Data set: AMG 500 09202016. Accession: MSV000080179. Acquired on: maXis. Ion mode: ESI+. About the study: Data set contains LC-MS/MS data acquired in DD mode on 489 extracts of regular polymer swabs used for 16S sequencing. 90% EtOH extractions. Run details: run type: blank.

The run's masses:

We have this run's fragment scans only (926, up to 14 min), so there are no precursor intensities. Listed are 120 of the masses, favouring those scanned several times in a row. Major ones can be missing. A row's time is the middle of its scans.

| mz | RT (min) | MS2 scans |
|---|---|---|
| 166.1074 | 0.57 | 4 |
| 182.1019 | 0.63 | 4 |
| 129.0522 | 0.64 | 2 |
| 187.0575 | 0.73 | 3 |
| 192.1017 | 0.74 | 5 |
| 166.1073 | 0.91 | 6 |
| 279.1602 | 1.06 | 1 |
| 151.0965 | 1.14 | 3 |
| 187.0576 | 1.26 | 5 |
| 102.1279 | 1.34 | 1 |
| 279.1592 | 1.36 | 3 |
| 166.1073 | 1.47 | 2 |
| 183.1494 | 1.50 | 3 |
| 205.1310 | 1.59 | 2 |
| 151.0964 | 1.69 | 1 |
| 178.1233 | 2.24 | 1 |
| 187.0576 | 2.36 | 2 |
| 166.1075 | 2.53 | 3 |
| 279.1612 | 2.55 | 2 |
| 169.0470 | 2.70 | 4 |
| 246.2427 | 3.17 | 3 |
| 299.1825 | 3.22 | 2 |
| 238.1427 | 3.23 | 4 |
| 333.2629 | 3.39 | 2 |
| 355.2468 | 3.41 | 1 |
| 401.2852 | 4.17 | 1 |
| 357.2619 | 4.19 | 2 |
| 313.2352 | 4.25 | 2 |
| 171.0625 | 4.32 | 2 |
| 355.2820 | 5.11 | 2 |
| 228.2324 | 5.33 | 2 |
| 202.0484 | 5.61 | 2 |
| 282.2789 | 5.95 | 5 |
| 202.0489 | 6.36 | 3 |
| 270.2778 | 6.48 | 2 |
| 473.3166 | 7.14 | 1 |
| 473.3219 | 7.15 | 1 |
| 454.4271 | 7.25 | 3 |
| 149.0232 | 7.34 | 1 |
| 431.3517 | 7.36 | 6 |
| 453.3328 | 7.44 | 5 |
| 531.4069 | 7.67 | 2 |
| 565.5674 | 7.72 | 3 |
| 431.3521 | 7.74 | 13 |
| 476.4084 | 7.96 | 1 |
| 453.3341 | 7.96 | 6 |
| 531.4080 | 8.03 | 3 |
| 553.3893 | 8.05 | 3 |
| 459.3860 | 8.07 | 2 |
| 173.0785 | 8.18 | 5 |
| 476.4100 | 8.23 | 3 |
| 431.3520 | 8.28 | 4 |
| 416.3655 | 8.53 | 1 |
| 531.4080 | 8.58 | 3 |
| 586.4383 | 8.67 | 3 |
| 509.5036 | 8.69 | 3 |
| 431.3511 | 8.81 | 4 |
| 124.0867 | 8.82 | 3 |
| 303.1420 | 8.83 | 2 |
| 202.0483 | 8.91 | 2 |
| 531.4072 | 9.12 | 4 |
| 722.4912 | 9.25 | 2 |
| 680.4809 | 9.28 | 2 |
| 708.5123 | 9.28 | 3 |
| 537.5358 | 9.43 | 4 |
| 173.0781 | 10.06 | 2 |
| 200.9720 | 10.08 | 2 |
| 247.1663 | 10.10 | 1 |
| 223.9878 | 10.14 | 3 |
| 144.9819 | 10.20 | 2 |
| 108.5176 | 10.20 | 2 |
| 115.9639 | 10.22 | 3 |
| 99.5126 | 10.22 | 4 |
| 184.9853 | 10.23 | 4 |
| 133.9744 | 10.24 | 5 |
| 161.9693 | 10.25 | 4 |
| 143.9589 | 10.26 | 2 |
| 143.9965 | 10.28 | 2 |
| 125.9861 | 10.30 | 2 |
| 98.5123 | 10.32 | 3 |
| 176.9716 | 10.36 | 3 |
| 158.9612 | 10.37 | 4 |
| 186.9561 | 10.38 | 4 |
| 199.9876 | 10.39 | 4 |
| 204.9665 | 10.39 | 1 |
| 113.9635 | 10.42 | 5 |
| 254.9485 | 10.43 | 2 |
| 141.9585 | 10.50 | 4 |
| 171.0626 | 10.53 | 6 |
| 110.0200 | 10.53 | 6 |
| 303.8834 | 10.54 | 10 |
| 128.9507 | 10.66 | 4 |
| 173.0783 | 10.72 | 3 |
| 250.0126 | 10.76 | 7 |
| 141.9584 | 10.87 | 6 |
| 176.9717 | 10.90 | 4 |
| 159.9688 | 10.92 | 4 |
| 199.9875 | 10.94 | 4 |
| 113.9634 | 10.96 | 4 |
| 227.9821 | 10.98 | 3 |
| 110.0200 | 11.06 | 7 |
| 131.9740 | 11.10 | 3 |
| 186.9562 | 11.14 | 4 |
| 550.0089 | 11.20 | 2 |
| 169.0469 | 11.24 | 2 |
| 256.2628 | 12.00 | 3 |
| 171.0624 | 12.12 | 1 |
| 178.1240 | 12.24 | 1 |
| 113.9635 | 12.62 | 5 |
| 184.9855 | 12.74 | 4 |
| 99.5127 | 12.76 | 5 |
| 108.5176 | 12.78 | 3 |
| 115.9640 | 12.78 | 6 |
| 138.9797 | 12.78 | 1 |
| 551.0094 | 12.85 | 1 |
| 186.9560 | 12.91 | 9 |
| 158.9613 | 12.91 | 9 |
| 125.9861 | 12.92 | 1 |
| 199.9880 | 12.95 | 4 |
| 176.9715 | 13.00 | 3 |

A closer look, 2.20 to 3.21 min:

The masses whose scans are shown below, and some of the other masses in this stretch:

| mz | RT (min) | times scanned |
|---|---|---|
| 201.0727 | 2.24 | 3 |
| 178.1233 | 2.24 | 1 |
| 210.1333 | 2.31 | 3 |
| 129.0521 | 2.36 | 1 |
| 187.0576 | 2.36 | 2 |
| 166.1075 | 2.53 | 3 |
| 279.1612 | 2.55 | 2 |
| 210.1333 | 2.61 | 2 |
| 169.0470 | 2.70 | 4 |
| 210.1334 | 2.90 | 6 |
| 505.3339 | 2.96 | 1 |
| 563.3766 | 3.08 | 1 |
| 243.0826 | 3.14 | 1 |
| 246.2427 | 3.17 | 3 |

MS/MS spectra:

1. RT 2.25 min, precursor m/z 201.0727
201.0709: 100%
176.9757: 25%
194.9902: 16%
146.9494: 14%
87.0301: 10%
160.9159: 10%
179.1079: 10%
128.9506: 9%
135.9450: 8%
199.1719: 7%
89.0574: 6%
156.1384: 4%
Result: Reads as inorganic or metal-containing ion. This scan alone may not settle the call.

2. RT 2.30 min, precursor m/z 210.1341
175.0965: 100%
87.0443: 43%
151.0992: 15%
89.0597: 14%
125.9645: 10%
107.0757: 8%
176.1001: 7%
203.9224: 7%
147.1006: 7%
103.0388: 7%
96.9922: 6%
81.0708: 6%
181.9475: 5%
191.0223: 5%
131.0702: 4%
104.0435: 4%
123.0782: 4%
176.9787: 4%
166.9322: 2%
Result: Ion C8H20NO5+, likely [M+NH4]+ of C8H16O5; structure open.
Assigned peaks:
175.0965: C8H15O4+ (H2O + NH3 lost)
147.1006: C7H15O3+ (CH5NO2 lost)
131.0702: C6H11O3+
103.0388: C4H7O3+
89.0597: C4H9O2+
87.0443: C4H7O2+
81.0708: C6H9+
Candidates for C8H16O5 [M+NH4]+, with the chance of each:
2-[2-[2-(2-hydroxyethoxy)ethoxy]ethoxy]acetaldehyde, O=CCOCCOCCOCCO (8%)
1,4,7,10-tetraoxacyclododecan-2-ol, OC1COCCOCCOCCO1 (6%)
2-[2-(2-hydroxyethoxy)ethoxy]ethyl acetate, CC(=O)OCCOCCOCCO (5%)
not listed (81%)

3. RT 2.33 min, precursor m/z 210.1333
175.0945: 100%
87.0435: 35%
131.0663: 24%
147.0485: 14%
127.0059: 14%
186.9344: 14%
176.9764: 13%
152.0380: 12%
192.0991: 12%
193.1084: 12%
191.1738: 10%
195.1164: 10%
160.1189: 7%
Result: Tentative composition C8H20NO5+. The call may need more than this one scan.

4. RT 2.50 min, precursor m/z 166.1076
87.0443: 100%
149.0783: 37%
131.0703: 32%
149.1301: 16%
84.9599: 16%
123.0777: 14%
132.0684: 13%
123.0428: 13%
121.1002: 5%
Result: Ion C6H16NO4+, likely [M+NH4]+ of C6H12O4; structure open. This scan alone may not settle the call.
Assigned peaks:
131.0703: C6H11O3+ (H2O + NH3 lost)
87.0443: C4H7O2+

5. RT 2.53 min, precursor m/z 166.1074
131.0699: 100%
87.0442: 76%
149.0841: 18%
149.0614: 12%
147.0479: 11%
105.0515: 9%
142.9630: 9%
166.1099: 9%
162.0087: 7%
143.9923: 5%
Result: Ion C6H16NO4+, likely [M+NH4]+ of C6H12O4; structure open.
Assigned peaks:
131.0699: C6H11O3+ (H2O + NH3 lost)
87.0442: C4H7O2+

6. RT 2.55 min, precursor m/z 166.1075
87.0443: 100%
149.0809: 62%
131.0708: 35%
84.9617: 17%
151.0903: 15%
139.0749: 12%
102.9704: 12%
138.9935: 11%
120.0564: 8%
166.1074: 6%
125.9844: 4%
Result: Ion C6H16NO4+, likely [M+NH4]+ of C6H12O4; structure open. This scan alone may not settle the call.
Assigned peaks:
166.1074: C6H16NO4+ precursor
149.0809: C6H13O4+ (NH3 lost)
131.0708: C6H11O3+ (H2O + NH3 lost)
87.0443: C4H7O2+

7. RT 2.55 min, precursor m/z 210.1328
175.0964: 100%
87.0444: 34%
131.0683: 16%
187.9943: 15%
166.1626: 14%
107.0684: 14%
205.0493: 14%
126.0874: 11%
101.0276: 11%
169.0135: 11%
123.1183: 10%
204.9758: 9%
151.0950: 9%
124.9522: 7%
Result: Ion C8H20NO5+, likely [M+NH4]+ of C8H16O5; structure open. This scan alone may not settle the call.
Assigned peaks:
175.0964: C8H15O4+ (H2O + NH3 lost)
87.0444: C4H7O2+
Candidates for C8H16O5 [M+NH4]+, with the chance of each:
2-[2-[2-(2-hydroxyethoxy)ethoxy]ethoxy]acetaldehyde, O=CCOCCOCCOCCO (14%)
1,4,7,10-tetraoxacyclododecan-2-ol, OC1COCCOCCOCCO1 (5%)
2-[2-(2-hydroxyethoxy)ethoxy]ethyl acetate, CC(=O)OCCOCCOCCO (4%)
not listed (77%)

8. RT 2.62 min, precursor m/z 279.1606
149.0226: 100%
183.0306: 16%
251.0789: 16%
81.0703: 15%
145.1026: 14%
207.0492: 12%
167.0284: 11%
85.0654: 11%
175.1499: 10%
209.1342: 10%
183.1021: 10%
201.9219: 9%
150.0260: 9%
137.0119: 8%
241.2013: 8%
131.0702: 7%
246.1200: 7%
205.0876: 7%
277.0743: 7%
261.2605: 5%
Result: Ion C16H23O4+, likely [M+H]+ of C16H22O4; structure open.
Assigned peaks:
183.1021: C10H15O3+ (C6H8O lost)
149.0226: C8H5O3+
131.0702: C6H11O3+
85.0654: C5H9O+
81.0703: C6H9+
Candidates for C16H22O4 [M+H]+, with the chance of each:
Dibutyl phthalate, CCCCOC(=O)c1ccccc1C(=O)OCCCC (22%)
not listed (78%)

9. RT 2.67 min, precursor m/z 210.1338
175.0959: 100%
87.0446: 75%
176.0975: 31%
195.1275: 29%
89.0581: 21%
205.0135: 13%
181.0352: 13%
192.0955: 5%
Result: Tentative composition C8H20NO5+. This scan alone may not settle the call.
Assigned peaks:
175.0959: C8H15O4+ (H2O + NH3 lost)
87.0446: C4H7O2+

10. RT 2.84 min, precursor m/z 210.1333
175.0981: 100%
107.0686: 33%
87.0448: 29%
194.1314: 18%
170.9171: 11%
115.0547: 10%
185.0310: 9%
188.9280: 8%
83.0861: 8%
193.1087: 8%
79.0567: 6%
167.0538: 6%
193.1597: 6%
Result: Tentative composition C8H20NO5+. The call may need more than this one scan.

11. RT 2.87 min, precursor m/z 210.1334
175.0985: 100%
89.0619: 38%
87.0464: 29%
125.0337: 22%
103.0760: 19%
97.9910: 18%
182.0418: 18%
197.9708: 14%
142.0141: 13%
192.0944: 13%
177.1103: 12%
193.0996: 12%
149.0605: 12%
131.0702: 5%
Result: Tentative composition C8H20NO5+. The call may need more than this one scan. Some main peaks are unassigned, so the spectrum may be mixed.

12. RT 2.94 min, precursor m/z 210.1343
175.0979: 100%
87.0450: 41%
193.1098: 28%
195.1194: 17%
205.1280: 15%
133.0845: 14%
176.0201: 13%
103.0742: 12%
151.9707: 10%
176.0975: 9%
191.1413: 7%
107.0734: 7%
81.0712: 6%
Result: Tentative composition C8H20NO5+. The call may need more than this one scan.

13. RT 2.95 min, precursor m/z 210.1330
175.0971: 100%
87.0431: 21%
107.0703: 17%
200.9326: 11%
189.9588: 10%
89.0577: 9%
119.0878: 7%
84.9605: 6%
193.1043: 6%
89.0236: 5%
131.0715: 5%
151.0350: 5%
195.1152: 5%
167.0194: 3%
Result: Tentative composition C8H20NO5+. The call may need more than this one scan.
Assigned peaks:
175.0971: C8H15O4+ (H2O + NH3 lost)
107.0703: C4H11O3+
89.0236: C3H5O3+
87.0431: C4H7O2+
Candidates for C8H16O5 [M+NH4]+, with the chance of each:
2-[2-[2-(2-hydroxyethoxy)ethoxy]ethoxy]acetaldehyde, O=CCOCCOCCOCCO (12%)
1,4,7,10-tetraoxacyclododecan-2-ol, OC1COCCOCCOCCO1 (4%)
2-[2-(2-hydroxyethoxy)ethoxy]ethyl acetate, CC(=O)OCCOCCOCCO (4%)
not listed (80%)

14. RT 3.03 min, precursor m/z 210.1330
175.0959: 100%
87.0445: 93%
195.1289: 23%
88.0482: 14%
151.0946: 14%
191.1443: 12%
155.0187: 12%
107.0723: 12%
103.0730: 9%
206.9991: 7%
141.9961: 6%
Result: Tentative composition C8H20NO5+. The call may need more than this one scan.
Assigned peaks:
175.0959: C8H15O4+ (H2O + NH3 lost)
87.0445: C4H7O2+
Candidates for C8H16O5 [M+NH4]+, with the chance of each:
2-[2-[2-(2-hydroxyethoxy)ethoxy]ethoxy]acetaldehyde, O=CCOCCOCCOCCO (12%)
1,4,7,10-tetraoxacyclododecan-2-ol, OC1COCCOCCOCCO1 (4%)
2-[2-(2-hydroxyethoxy)ethoxy]ethyl acetate, CC(=O)OCCOCCOCCO (4%)
not listed (80%)

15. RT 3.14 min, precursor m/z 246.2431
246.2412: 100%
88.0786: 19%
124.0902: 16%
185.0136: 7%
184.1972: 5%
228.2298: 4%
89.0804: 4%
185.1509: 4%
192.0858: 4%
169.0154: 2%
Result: Tentative composition C14H32NO2+.

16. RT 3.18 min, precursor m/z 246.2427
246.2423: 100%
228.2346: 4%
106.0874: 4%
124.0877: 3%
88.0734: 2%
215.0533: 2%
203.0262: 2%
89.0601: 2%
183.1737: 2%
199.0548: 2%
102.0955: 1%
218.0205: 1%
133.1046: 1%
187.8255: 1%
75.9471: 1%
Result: Ion formula C14H32NO2+; adduct and structure open.

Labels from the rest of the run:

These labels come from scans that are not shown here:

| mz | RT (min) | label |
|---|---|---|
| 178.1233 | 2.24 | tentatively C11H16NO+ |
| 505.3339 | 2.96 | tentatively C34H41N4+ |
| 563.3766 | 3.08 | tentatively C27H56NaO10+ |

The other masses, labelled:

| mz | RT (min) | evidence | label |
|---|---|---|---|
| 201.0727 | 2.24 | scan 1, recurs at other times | probably an inorganic or metal-containing ion (perhaps background, or a peak's tail) |
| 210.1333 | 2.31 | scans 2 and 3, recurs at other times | probably C8H16O5 [M+NH4]+ (perhaps background, or a peak's tail) |
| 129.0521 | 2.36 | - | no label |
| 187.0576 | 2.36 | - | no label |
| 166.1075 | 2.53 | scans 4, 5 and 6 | probably C6H12O4 [M+NH4]+ |
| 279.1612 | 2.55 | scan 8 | probably C16H22O4 [M+H]+ |
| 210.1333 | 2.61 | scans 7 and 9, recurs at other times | probably C8H16O5 [M+NH4]+ (perhaps background, or a peak's tail) |
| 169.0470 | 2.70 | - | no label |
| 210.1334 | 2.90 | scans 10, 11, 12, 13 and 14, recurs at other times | tentatively C8H20NO5+ (perhaps background, or a peak's tail) |
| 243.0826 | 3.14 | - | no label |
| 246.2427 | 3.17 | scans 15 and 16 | tentatively C14H32NO2+ |